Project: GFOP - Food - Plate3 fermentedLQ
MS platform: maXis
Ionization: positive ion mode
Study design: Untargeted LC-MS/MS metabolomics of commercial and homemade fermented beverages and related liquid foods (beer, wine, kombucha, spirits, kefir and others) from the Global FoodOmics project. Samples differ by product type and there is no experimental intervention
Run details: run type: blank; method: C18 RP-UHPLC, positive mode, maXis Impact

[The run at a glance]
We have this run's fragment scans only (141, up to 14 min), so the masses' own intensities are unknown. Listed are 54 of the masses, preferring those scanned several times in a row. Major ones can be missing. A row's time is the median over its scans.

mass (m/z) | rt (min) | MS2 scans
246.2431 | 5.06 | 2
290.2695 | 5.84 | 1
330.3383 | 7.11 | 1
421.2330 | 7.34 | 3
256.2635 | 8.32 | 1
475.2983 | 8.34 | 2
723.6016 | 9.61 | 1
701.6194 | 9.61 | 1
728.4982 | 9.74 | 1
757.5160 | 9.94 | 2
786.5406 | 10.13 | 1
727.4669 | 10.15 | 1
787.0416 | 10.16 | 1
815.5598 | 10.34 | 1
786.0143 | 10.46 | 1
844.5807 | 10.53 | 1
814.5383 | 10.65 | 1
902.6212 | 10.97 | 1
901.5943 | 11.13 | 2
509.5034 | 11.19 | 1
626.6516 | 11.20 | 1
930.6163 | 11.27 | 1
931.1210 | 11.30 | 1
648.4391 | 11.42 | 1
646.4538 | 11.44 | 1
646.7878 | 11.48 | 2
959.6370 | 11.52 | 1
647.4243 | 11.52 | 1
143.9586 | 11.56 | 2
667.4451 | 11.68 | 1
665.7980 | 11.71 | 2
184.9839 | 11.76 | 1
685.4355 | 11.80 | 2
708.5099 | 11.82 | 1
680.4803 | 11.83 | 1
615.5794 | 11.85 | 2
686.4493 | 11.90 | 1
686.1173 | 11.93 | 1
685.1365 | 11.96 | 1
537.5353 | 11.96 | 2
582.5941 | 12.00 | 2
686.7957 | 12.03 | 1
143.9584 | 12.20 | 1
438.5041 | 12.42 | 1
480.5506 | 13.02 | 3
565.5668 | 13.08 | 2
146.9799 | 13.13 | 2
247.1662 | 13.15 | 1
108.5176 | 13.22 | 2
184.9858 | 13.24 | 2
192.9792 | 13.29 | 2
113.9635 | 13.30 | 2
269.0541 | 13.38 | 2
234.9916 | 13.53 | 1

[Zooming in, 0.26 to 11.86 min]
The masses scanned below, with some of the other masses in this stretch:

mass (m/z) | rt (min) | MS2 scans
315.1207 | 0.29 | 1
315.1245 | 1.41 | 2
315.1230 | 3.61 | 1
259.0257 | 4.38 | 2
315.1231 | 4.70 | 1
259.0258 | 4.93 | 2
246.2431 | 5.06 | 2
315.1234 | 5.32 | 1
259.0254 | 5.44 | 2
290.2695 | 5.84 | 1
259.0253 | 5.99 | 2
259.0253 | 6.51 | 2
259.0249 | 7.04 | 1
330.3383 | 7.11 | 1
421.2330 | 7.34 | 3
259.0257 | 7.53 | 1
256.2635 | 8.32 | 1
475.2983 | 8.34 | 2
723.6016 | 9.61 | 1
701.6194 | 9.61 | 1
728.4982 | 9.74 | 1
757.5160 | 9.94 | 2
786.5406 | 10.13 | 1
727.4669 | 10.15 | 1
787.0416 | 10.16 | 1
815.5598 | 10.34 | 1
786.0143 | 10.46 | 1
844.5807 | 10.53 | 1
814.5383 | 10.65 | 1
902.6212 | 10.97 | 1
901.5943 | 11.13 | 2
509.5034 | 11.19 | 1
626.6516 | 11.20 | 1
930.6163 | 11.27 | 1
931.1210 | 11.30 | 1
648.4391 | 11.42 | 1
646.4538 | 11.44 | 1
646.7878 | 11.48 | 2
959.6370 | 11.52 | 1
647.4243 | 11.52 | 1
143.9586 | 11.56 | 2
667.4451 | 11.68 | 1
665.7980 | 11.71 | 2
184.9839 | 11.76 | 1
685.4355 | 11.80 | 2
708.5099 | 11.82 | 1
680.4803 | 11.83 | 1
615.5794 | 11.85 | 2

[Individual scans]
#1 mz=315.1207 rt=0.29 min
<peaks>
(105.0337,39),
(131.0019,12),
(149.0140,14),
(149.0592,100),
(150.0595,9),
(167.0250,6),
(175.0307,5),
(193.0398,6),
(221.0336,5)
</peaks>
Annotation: Tentatively Diethylene glycol dibenzoate, O=C(OCCOCCOC(=O)c1ccccc1)c1ccccc1 (C18H18O5, [M+H]+).
Assigned peaks:
- 105.0337 C7H5O+
- 149.0592 C9H9O2+
Structure candidates for C18H18O5 [M+H]+, most likely first:
- Diethylene glycol dibenzoate, O=C(OCCOCCOC(=O)c1ccccc1)c1ccccc1 0.69
- other 0.31

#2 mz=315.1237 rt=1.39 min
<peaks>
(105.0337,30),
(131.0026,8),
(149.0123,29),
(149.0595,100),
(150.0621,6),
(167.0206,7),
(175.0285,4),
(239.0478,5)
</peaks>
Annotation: Tentatively Diethylene glycol dibenzoate, O=C(OCCOCCOC(=O)c1ccccc1)c1ccccc1 (C18H18O5, [M+H]+).
Assigned peaks:
- 105.0337 C7H5O+
- 149.0595 C9H9O2+
Structure candidates for C18H18O5 [M+H]+, most likely first:
- Diethylene glycol dibenzoate, O=C(OCCOCCOC(=O)c1ccccc1)c1ccccc1 0.69
- other 0.31

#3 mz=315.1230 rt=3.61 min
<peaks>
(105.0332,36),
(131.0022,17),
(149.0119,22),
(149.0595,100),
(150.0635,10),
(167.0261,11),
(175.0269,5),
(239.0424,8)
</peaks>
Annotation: Tentatively Diethylene glycol dibenzoate, O=C(OCCOCCOC(=O)c1ccccc1)c1ccccc1 (C18H18O5, [M+H]+).
Assigned peaks:
- 105.0332 C7H5O+
- 149.0595 C9H9O2+
Structure candidates for C18H18O5 [M+H]+, most likely first:
- Diethylene glycol dibenzoate, O=C(OCCOCCOC(=O)c1ccccc1)c1ccccc1 0.69
- other 0.31

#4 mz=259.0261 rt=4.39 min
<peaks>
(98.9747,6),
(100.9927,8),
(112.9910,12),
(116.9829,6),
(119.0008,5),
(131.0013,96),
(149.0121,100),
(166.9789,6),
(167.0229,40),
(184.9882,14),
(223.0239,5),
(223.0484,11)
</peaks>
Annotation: Reads as metal adduct ion.

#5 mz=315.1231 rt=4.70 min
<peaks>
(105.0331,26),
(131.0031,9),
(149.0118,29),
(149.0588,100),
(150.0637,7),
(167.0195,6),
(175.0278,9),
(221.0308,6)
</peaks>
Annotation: Tentatively Diethylene glycol dibenzoate, O=C(OCCOCCOC(=O)c1ccccc1)c1ccccc1 (C18H18O5, [M+H]+).
Assigned peaks:
- 105.0331 C7H5O+
- 149.0588 C9H9O2+
Structure candidates for C18H18O5 [M+H]+, most likely first:
- Diethylene glycol dibenzoate, O=C(OCCOCCOC(=O)c1ccccc1)c1ccccc1 0.69
- other 0.31

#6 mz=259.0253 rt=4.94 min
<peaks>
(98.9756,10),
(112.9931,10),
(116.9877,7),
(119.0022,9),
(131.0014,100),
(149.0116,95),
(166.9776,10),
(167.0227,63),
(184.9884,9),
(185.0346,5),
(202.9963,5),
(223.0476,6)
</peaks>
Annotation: Reads as metal adduct ion.

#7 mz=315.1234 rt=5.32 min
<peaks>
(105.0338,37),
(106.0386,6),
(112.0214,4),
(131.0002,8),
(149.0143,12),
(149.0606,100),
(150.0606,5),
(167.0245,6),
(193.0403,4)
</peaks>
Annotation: Tentatively Diethylene glycol dibenzoate, O=C(OCCOCCOC(=O)c1ccccc1)c1ccccc1 (C18H18O5, [M+H]+).
Assigned peaks:
- 105.0338 C7H5O+
- 149.0606 C9H9O2+
Structure candidates for C18H18O5 [M+H]+, most likely first:
- Diethylene glycol dibenzoate, O=C(OCCOCCOC(=O)c1ccccc1)c1ccccc1 0.69
- other 0.31

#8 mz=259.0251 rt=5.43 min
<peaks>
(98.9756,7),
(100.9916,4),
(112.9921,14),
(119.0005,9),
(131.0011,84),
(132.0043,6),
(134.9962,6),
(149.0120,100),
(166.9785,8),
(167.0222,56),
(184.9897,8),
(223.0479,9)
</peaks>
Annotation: Reads as metal adduct ion.

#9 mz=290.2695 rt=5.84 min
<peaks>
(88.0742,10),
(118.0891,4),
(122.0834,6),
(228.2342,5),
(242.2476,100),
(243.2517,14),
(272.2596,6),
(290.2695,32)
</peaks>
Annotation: Ion C16H36NO3+, likely [M+H]+ of C16H35NO3; structure open.
Assigned peaks:
- 228.2342 C14H30NO+ (loss of C2H6O2)
- 242.2476 C15H32NO+ (loss of CH4O2)
- 272.2596 C16H34NO2+ (loss of H2O)
- 290.2695 C16H36NO3+ (precursor)
Structure candidates for C16H35NO3 [M+H]+, most likely first:
- N,N-bis(2-hydroxyethyl)dodecan-1-amine oxide, CCCCCCCCCCCC[N+]([O-])(CCO)CCO 0.46
- other 0.54

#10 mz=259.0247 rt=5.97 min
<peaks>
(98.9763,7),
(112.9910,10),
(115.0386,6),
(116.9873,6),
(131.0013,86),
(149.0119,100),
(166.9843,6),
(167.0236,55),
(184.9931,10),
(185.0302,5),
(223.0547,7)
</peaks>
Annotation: Reads as metal adduct ion.

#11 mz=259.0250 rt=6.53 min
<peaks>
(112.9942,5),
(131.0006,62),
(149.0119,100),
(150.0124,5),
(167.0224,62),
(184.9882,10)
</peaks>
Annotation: Reads as metal adduct ion.

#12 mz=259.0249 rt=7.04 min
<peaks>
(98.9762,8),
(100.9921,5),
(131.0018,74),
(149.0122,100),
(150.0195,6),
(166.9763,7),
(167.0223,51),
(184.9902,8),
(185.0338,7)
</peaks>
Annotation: Reads as metal adduct ion.

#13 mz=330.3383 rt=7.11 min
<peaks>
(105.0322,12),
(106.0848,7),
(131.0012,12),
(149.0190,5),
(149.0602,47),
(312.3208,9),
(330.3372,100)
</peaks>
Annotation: The ion is C20H44NO2+. This scan alone may not settle the call.

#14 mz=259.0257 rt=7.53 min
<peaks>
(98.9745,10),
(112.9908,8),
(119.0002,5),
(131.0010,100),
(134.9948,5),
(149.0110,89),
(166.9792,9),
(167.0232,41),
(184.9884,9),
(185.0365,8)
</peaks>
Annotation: Reads as metal adduct ion.

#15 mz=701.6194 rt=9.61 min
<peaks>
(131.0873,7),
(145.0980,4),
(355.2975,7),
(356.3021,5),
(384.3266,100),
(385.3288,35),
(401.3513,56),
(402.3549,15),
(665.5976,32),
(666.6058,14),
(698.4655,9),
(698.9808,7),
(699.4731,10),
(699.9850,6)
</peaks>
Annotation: Ion formula probably C44H81N2O4+.
Assigned peaks:
- 145.0980 C6H13N2O2+
- 384.3266 C26H42NO+
- 401.3513 C26H45N2O+
- 665.5976 C44H77N2O2+ (loss of 2 H2O)
Structure candidates for C44H80N2O4 [M+H]+, most likely first:
- CCCCCCC(O)CCCCCCCCCCC(=O)NCc1cccc(CNC(=O)CCCCCCCCCCC(O)CCCCCC)c1 0.28
- CCCCCCC(O)CCCCCCCCCCC(=O)NCc1ccc(CNC(=O)CCCCCCCCCCC(O)CCCCCC)cc1 0.17
- CCCCCCCC(O)CCCCCCCCCC(=O)NCc1cccc(CNC(=O)CCCCCCCCCC(O)CCCCCCC)c1 0.03
- other 0.52

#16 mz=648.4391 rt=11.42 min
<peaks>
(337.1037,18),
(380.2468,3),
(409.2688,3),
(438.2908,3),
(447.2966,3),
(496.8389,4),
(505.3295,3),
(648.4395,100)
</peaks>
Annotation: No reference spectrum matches. Formula candidates: C37H63NO6P+ 0.09.

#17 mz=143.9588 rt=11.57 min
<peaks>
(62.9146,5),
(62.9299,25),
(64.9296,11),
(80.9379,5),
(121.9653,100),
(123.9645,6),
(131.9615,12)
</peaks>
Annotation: Reads as inorganic or metal-containing ion.

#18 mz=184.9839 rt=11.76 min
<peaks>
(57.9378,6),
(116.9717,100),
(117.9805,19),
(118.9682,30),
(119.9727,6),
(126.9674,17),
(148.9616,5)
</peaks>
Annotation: Reads as inorganic or metal-containing ion.

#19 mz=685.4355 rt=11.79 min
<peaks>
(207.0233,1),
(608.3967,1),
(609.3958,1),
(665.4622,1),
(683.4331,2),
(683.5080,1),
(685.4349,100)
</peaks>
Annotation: Ion formula probably C42H63NaO4P+. Another ion of the same compound would help confirm this.

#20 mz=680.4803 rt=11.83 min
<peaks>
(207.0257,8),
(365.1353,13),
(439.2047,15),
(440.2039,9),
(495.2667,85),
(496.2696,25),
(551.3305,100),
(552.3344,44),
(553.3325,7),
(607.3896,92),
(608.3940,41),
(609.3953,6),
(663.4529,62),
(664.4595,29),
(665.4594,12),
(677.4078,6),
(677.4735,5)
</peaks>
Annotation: Likely Tris(2,4-di-tert-butylphenyl)phosphate, CC(C)(C)c1ccc(OP(=O)(Oc2ccc(C(C)(C)C)cc2C(C)(C)C)Oc2ccc(C(C)(C)C)cc2C(C)(C)C)c(C(C)(C)C)c1 (C42H63O4P, [M+NH4]+). Class: Organic phosphoric acids and derivatives.
Assigned peaks:
- 439.2047 C26H32O4P+
- 495.2667 C30H40O4P+
- 551.3305 C34H48O4P+
- 607.3896 C38H56O4P+ (loss of C4H11N)
- 663.4529 C42H64O4P+ (loss of NH3)
Structure candidates for C42H63O4P [M+NH4]+, most likely first:
- Tris(2,4-di-tert-butylphenyl)phosphate, CC(C)(C)c1ccc(OP(=O)(Oc2ccc(C(C)(C)C)cc2C(C)(C)C)Oc2ccc(C(C)(C)C)cc2C(C)(C)C)c(C(C)(C)C)c1 0.83
- other 0.17

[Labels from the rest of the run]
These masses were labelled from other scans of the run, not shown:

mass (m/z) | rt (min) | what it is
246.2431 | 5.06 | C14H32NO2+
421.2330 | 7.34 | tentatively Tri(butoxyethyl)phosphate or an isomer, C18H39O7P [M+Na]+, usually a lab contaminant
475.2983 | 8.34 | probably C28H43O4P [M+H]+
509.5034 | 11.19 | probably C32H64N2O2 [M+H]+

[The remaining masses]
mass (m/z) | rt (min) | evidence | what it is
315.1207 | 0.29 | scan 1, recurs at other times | tentatively Diethylene glycol dibenzoate, C18H18O5 [M+H]+, usually a lab contaminant (perhaps background, or a peak's tail)
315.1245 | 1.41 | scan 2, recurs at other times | tentatively Diethylene glycol dibenzoate, C18H18O5 [M+H]+, usually a lab contaminant (perhaps background, or a peak's tail)
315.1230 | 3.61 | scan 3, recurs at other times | tentatively Diethylene glycol dibenzoate, C18H18O5 [M+H]+, usually a lab contaminant (perhaps background, or a peak's tail)
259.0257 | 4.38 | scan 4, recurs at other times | probably a metal adduct ion (perhaps background, or a peak's tail)
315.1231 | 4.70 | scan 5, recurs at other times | tentatively Diethylene glycol dibenzoate, C18H18O5 [M+H]+, usually a lab contaminant (perhaps background, or a peak's tail)
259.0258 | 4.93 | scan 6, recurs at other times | probably a metal adduct ion (perhaps background, or a peak's tail)
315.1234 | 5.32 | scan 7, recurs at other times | tentatively Diethylene glycol dibenzoate, C18H18O5 [M+H]+, usually a lab contaminant (perhaps background, or a peak's tail)
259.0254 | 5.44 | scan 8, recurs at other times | probably a metal adduct ion (perhaps background, or a peak's tail)
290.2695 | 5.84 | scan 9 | probably C16H35NO3 [M+H]+
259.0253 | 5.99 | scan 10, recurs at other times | probably a metal adduct ion (perhaps background, or a peak's tail)
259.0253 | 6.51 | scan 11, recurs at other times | probably a metal adduct ion (perhaps background, or a peak's tail)
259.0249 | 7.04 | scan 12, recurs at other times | probably a metal adduct ion (perhaps background, or a peak's tail)
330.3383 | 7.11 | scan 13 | probably C20H44NO2+
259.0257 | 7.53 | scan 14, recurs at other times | probably a metal adduct ion (perhaps background, or a peak's tail)
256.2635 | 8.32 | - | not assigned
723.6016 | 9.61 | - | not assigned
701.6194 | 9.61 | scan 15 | tentatively C44H81N2O4+
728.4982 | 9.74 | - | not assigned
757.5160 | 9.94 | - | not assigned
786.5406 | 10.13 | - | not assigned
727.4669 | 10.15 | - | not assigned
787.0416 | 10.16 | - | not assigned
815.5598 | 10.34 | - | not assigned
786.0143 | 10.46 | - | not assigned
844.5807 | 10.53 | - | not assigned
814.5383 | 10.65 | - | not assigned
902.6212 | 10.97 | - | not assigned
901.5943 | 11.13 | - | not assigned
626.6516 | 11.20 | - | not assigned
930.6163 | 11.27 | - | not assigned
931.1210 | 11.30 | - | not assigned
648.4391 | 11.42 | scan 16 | not assigned
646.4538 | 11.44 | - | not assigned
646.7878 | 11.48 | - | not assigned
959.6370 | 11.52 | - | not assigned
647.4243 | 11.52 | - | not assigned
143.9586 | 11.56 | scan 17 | probably an inorganic or metal-containing ion
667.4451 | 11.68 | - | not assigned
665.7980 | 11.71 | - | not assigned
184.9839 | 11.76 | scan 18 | probably an inorganic or metal-containing ion
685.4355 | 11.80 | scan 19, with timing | probably [M+Na]+ of the molecule that gives 680.4803 (likely Tris(2,4-di-tert-butylphenyl)phosphate), usually a lab contaminant
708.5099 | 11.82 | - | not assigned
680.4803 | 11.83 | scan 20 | likely Tris(2,4-di-tert-butylphenyl)phosphate, C42H63O4P [M+NH4]+, usually a lab contaminant
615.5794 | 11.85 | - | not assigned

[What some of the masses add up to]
- At 11.83 min, 2 masses probably come from one molecule, likely Tris(2,4-di-tert-butylphenyl)phosphate (C42H63O4P), usually a lab contaminant: 680.4803 [M+NH4]+ and 685.4355 [M+Na]+.